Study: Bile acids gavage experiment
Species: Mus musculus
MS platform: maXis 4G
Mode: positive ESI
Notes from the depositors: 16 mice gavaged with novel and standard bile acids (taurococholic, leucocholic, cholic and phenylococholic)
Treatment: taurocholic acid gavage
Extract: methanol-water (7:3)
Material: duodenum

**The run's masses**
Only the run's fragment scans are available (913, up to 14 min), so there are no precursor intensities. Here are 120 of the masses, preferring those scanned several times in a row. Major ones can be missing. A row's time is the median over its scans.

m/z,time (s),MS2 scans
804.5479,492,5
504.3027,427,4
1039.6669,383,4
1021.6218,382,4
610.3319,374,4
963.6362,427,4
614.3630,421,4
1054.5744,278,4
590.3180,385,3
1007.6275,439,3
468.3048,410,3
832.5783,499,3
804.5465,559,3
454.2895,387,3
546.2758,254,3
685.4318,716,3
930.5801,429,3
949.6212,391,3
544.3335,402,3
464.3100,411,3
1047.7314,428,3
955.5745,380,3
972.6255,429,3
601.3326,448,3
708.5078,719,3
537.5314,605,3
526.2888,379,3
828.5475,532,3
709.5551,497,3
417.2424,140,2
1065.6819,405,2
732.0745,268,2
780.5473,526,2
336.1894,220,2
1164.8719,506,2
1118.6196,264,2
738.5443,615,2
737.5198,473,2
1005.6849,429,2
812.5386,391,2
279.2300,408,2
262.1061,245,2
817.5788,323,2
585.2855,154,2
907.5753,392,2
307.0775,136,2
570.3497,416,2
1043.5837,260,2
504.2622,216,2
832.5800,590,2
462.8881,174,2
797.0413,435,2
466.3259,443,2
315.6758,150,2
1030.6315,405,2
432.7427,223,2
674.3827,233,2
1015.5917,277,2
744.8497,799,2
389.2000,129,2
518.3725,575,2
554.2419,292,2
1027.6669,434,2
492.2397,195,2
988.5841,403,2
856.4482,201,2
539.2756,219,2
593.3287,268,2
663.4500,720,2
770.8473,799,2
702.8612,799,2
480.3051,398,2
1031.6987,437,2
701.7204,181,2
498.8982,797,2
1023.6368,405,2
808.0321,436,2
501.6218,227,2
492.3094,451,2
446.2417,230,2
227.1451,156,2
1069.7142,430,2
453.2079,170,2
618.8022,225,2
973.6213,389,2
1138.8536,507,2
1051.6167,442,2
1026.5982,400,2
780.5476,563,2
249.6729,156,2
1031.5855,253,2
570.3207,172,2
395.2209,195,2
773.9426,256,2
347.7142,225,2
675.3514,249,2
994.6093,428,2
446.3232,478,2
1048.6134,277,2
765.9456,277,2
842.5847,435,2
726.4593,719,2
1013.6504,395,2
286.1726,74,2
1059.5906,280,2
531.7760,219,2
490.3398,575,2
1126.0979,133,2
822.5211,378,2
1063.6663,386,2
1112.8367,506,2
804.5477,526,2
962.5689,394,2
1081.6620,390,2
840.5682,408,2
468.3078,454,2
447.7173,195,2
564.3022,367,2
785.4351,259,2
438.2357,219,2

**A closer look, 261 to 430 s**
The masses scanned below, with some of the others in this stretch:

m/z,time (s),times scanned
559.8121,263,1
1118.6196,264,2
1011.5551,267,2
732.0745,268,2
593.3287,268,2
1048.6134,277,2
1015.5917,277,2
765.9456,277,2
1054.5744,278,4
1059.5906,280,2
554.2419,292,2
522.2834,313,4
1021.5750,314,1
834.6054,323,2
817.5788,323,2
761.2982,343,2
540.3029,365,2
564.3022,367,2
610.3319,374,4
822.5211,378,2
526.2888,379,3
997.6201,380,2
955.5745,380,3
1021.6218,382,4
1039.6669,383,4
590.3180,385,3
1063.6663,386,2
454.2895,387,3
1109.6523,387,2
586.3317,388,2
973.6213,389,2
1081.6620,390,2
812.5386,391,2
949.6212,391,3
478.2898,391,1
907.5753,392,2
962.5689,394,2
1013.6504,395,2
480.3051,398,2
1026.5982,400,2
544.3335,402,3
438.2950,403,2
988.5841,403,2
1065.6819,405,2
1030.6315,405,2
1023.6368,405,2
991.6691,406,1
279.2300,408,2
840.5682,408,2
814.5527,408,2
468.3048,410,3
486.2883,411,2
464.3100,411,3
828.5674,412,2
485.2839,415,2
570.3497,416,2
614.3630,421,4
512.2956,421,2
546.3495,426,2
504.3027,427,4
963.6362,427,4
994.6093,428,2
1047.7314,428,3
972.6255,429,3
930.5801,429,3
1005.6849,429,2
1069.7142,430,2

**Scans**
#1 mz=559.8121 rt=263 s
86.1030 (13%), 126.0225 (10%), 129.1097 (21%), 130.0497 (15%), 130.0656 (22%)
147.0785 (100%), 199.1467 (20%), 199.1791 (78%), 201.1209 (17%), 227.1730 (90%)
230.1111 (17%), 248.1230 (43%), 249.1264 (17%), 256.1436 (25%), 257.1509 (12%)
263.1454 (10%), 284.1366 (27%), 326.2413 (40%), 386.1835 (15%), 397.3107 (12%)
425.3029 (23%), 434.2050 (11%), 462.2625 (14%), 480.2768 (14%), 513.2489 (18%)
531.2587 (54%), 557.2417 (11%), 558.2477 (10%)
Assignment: Low-mass fragments fit 130.0656 C9H8N+, 130.0497 C5H8NO3+.

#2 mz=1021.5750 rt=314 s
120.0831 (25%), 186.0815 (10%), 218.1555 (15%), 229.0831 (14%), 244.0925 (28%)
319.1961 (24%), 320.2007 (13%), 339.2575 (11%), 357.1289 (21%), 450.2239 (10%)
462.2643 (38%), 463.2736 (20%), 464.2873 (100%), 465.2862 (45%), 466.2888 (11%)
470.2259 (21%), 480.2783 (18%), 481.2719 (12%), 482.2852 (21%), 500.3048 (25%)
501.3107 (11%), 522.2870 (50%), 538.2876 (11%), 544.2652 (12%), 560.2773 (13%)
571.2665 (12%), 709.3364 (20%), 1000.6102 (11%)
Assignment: Composition C52H90N2NaO12S2+; not identified further. This scan alone may not settle the call.

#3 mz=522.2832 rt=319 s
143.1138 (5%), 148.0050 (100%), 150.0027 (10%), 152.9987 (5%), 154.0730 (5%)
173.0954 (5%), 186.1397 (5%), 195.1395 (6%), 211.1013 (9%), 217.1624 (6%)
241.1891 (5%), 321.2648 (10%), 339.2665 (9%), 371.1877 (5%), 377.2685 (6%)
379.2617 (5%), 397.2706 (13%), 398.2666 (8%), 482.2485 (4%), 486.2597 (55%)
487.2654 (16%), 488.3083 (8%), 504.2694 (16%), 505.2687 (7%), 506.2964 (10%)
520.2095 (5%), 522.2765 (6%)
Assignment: Peaks explained: 398.2666 C23H37NNaO3+, 339.2665 C22H36NaO+, 321.2648 C17H37O5+, 217.1624 C12H25OS+, 211.1013 C8H19O4S+, 148.0050 C2H7NNaO3S+. [M+Na]+ of C26H45NO6S; a weak lead is Taurochenodeoxycholic acid, CC(CCC(=O)NCCS(=O)(=O)O)C1CCC2C3C(O)CC4CC(O)CCC4(C)C3CCC12C or something close to it.

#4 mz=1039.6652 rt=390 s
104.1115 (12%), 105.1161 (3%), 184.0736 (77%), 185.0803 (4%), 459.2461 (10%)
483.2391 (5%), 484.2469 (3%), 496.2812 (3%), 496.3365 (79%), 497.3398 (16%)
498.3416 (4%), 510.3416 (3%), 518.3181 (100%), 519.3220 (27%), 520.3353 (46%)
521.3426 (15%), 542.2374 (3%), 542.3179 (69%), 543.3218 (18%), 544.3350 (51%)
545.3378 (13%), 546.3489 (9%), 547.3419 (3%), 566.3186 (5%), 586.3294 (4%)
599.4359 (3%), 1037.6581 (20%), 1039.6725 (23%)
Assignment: Composition C52H101N2O14P2+; not identified further. This ion alone may not settle the call.

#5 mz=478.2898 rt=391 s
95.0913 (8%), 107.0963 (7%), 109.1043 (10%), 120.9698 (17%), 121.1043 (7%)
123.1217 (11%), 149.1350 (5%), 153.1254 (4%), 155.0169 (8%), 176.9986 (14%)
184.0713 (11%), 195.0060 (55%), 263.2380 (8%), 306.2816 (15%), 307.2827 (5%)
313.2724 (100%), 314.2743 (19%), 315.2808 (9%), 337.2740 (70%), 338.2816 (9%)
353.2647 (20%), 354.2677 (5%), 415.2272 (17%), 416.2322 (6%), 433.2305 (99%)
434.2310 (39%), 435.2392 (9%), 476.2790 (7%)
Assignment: Neutral losses: C2H8NO4P to 337.2740. Composition C23H45NO7P+; not identified further. This scan alone may not settle the call.

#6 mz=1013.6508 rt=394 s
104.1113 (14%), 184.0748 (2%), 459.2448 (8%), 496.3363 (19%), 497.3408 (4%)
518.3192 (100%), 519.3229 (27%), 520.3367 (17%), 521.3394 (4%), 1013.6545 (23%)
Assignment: Composition C48H100N2NaO14P2+; not identified further.

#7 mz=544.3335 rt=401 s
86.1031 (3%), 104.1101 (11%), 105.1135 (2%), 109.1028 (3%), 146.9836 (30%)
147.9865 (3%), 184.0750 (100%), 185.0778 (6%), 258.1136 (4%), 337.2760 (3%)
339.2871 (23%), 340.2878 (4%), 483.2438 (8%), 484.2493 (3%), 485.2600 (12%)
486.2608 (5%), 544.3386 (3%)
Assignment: Composition C26H52NNaO7P+; not identified further. Likely class: Glycerophospholipids. This scan alone may not settle the call.

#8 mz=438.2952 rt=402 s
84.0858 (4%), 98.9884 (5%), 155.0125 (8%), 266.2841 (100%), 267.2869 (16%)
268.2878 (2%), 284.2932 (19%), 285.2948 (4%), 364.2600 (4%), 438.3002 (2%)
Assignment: Composition C21H45NO6P+; not identified further. This scan alone may not settle the call.

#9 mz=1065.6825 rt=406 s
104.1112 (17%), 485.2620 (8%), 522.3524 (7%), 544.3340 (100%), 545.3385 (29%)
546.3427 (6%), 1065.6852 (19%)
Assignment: Composition C52H104N2NaO14P2+; not identified further. Much of the strong signal is not assigned to this ion.

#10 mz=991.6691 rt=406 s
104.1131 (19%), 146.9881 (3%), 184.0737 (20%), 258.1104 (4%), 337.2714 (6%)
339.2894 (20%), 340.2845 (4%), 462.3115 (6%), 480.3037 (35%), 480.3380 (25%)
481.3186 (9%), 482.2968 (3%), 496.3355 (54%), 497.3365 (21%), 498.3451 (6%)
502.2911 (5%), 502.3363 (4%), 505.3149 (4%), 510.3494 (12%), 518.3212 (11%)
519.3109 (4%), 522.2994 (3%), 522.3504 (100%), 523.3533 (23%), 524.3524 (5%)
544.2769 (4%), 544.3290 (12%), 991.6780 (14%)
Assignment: Ion formula probably C48H101N2O14P2+. This scan alone may not settle the call.

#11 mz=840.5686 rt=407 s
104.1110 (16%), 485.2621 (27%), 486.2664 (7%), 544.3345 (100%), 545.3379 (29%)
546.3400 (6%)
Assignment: Ion formula probably C44H84NNaO10P+. This ion alone may not settle the call.

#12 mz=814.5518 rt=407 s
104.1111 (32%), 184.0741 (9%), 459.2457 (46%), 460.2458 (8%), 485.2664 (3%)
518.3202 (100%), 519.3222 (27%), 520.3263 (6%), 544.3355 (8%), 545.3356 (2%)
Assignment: Ion formula probably C44H81NO10P+. This scan alone may not settle the call.

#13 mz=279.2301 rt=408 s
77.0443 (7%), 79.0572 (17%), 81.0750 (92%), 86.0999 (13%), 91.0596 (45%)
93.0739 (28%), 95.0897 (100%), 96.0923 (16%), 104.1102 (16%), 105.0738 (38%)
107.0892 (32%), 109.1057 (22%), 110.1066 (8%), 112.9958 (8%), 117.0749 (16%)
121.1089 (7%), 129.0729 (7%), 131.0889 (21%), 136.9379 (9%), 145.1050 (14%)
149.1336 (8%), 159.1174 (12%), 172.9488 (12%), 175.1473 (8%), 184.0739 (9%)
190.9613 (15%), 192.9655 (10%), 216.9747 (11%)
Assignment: Composition C18H31O2+; not identified further. This scan alone may not settle the call. Much of the strong signal is not assigned to this ion.

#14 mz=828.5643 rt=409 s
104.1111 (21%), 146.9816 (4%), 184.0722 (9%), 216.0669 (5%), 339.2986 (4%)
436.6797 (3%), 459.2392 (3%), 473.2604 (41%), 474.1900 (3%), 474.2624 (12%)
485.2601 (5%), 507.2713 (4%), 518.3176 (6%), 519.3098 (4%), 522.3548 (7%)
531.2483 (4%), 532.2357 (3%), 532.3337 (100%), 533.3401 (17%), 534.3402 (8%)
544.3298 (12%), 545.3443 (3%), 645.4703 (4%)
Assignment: Ion formula probably C43H84NNaO10P+. This ion alone may not settle the call.

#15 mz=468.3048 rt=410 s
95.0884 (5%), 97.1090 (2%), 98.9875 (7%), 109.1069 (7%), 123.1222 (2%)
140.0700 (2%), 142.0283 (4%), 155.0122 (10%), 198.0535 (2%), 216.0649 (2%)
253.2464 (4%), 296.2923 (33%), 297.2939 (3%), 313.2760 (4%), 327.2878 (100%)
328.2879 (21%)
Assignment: Composition C22H47NO7P+; not identified further. This scan alone may not settle the call.

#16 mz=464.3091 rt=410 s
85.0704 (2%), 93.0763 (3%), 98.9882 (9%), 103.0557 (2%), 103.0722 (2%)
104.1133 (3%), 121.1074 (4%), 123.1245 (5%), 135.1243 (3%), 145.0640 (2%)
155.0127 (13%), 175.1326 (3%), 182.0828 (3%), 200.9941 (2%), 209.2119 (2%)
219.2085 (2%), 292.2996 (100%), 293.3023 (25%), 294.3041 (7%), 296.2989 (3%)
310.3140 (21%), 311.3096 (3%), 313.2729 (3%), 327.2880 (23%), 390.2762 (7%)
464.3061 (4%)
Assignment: Composition C23H47NO6P+; not identified further. This scan alone may not settle the call.

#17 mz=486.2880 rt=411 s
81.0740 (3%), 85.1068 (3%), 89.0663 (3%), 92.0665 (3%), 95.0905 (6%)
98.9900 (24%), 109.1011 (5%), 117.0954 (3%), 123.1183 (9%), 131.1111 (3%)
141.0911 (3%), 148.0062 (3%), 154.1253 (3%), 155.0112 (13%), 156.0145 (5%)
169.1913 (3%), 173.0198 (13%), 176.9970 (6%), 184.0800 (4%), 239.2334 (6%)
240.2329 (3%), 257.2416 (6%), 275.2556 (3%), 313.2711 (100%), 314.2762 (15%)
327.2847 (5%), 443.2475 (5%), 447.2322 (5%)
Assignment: Composition C22H46O9P+; not identified further. What was isolated is the M+1 isotope of that ion.

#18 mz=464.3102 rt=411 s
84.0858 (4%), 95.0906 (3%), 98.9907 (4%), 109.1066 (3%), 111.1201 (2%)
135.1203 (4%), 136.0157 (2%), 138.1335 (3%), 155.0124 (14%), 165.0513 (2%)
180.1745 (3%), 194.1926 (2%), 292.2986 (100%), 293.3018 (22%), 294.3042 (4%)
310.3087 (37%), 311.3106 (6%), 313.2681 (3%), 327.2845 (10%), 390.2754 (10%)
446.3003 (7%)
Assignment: Composition C23H47NO6P+; not identified further. This scan alone may not settle the call.

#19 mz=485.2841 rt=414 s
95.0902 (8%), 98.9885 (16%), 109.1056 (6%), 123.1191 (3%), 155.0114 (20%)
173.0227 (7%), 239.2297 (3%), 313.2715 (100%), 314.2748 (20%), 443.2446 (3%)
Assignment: Composition C22H46O9P+; not identified further. This scan alone may not settle the call.

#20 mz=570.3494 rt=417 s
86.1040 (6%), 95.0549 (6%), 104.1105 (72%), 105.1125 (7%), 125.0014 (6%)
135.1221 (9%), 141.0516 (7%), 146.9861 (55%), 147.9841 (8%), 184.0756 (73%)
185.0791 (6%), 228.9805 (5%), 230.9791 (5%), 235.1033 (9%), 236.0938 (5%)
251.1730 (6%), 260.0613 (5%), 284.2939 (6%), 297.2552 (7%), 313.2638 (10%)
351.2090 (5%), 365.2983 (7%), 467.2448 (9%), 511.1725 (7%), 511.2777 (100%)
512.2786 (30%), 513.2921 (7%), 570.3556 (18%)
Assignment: Assigned product ions: 236.0938 C12H14NO4+, 184.0756 C12H10NO+. Composition C28H54NNaO7P+; not identified further.

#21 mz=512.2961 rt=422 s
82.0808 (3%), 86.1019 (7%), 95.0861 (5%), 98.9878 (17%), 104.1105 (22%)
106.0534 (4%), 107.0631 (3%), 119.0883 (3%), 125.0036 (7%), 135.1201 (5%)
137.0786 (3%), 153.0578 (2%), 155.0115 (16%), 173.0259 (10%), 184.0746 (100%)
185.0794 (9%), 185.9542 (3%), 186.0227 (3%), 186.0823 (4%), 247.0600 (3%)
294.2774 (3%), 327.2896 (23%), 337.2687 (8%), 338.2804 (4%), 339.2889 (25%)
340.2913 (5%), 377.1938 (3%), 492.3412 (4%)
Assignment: Likely formula C23H46NO9P ([M+H]+, ion C23H47NO9P+).

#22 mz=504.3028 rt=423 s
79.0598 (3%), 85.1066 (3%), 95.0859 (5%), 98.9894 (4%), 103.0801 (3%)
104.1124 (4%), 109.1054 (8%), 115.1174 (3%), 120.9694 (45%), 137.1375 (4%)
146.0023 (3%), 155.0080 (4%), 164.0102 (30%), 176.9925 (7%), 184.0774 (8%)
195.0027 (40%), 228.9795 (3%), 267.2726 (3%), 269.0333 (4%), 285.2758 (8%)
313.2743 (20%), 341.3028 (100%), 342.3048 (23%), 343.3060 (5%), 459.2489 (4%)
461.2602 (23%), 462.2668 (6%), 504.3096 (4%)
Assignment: Composition C23H48NNaO7P+; not identified further.

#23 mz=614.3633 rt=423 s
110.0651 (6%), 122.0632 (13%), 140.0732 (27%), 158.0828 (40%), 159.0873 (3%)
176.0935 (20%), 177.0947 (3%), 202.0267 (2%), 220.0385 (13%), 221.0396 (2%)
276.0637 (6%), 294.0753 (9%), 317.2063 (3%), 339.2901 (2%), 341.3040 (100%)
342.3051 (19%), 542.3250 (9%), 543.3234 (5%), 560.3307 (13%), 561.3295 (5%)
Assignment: Ion formula probably C28H57NO11P+. This ion alone may not settle the call.

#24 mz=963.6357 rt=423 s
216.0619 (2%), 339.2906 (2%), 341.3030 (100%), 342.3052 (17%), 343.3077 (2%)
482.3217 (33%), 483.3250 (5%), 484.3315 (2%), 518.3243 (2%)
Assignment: Ion formula probably C46H97N2O14P2+.

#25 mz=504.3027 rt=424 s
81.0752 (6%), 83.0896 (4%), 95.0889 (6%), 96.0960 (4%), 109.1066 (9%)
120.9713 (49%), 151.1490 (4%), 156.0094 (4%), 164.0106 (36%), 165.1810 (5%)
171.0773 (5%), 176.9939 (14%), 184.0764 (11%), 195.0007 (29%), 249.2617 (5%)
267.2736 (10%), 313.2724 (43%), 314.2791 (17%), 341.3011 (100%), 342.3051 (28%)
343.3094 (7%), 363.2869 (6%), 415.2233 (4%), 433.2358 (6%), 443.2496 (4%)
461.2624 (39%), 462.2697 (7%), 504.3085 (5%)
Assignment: Composition C23H48NNaO7P+; not identified further.

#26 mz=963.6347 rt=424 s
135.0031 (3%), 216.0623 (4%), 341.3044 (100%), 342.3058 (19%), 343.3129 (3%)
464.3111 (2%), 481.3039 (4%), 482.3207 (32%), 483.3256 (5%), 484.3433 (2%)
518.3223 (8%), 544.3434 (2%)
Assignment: Ion formula probably C46H97N2O14P2+.

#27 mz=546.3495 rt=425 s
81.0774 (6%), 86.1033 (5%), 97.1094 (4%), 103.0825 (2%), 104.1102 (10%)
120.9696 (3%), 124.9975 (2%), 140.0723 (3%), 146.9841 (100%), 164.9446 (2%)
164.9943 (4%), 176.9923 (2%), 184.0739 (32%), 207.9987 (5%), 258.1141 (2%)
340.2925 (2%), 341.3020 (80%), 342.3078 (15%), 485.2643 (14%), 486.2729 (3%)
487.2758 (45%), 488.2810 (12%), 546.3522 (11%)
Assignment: Composition C26H54NNaO7P+; not identified further. This scan alone may not settle the call.

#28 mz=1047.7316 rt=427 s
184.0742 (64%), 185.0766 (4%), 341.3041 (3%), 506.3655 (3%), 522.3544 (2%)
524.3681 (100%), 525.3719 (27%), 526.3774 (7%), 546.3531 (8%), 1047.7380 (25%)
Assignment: Ion formula probably C52H109N2O14P2+. Much of the strong signal is not assigned to this ion.

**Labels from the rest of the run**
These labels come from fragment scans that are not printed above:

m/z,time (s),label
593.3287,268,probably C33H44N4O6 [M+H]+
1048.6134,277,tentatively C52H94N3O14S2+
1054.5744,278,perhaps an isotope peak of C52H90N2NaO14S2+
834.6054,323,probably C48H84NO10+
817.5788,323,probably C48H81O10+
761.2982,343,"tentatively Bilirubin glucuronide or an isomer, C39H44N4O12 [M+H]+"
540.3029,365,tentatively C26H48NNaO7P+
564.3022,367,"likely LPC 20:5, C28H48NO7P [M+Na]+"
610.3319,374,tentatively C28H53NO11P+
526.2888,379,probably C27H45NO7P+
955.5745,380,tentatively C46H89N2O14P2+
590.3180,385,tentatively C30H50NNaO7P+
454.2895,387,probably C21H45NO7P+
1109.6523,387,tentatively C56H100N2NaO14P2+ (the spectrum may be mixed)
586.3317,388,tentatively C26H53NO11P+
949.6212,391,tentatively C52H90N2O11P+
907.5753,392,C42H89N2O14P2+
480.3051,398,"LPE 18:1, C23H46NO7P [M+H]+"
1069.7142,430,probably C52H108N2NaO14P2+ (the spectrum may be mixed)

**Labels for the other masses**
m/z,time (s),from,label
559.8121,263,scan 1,unknown
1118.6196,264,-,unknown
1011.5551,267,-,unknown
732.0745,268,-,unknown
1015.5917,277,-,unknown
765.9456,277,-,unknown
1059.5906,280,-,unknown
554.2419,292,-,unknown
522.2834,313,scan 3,"tentatively Taurochenodeoxycholic acid or an isomer, C26H45NO6S [M+Na]+"
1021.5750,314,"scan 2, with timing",probably [2M+Na]+ of the molecule that gives 522.2834 (tentatively Taurochenodeoxycholic acid or an isomer)
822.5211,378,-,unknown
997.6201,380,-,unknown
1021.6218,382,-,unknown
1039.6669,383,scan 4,probably C52H101N2O14P2+
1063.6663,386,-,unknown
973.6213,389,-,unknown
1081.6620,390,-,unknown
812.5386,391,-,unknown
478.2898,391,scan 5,probably C23H45NO7P+
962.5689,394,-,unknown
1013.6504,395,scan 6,probably C48H100N2NaO14P2+
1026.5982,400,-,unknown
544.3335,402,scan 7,probably C26H52NNaO7P+
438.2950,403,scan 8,probably C21H45NO6P+
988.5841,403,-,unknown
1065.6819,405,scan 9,probably C52H104N2NaO14P2+ (the spectrum may be mixed)
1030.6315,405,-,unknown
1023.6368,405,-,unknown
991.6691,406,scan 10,tentatively C48H101N2O14P2+
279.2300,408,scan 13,probably C18H31O2+ (the spectrum may be mixed)
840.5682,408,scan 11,tentatively C44H84NNaO10P+
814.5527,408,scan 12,tentatively C44H81NO10P+
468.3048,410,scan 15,probably C22H47NO7P+
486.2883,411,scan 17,perhaps an isotope peak of C22H46O9P+
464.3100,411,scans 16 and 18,probably C23H47NO6P+
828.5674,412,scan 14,tentatively C43H84NNaO10P+
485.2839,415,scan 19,probably C22H46O9P+
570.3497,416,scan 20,probably C28H54NNaO7P+
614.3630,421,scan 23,tentatively C28H57NO11P+
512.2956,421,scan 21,probably C23H46NO9P [M+H]+
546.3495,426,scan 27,probably C26H54NNaO7P+
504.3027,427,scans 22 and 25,probably C23H48NNaO7P+
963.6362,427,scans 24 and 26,tentatively C46H97N2O14P2+
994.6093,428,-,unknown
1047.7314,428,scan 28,tentatively C52H109N2O14P2+ (the spectrum may be mixed)
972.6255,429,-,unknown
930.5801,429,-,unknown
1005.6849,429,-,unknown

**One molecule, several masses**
- At 313 s, 2 masses probably come from one molecule, tentatively Taurochenodeoxycholic acid or an isomer (C26H45NO6S): 522.2834 [M+Na]+ and 1021.5750 [2M+Na]+.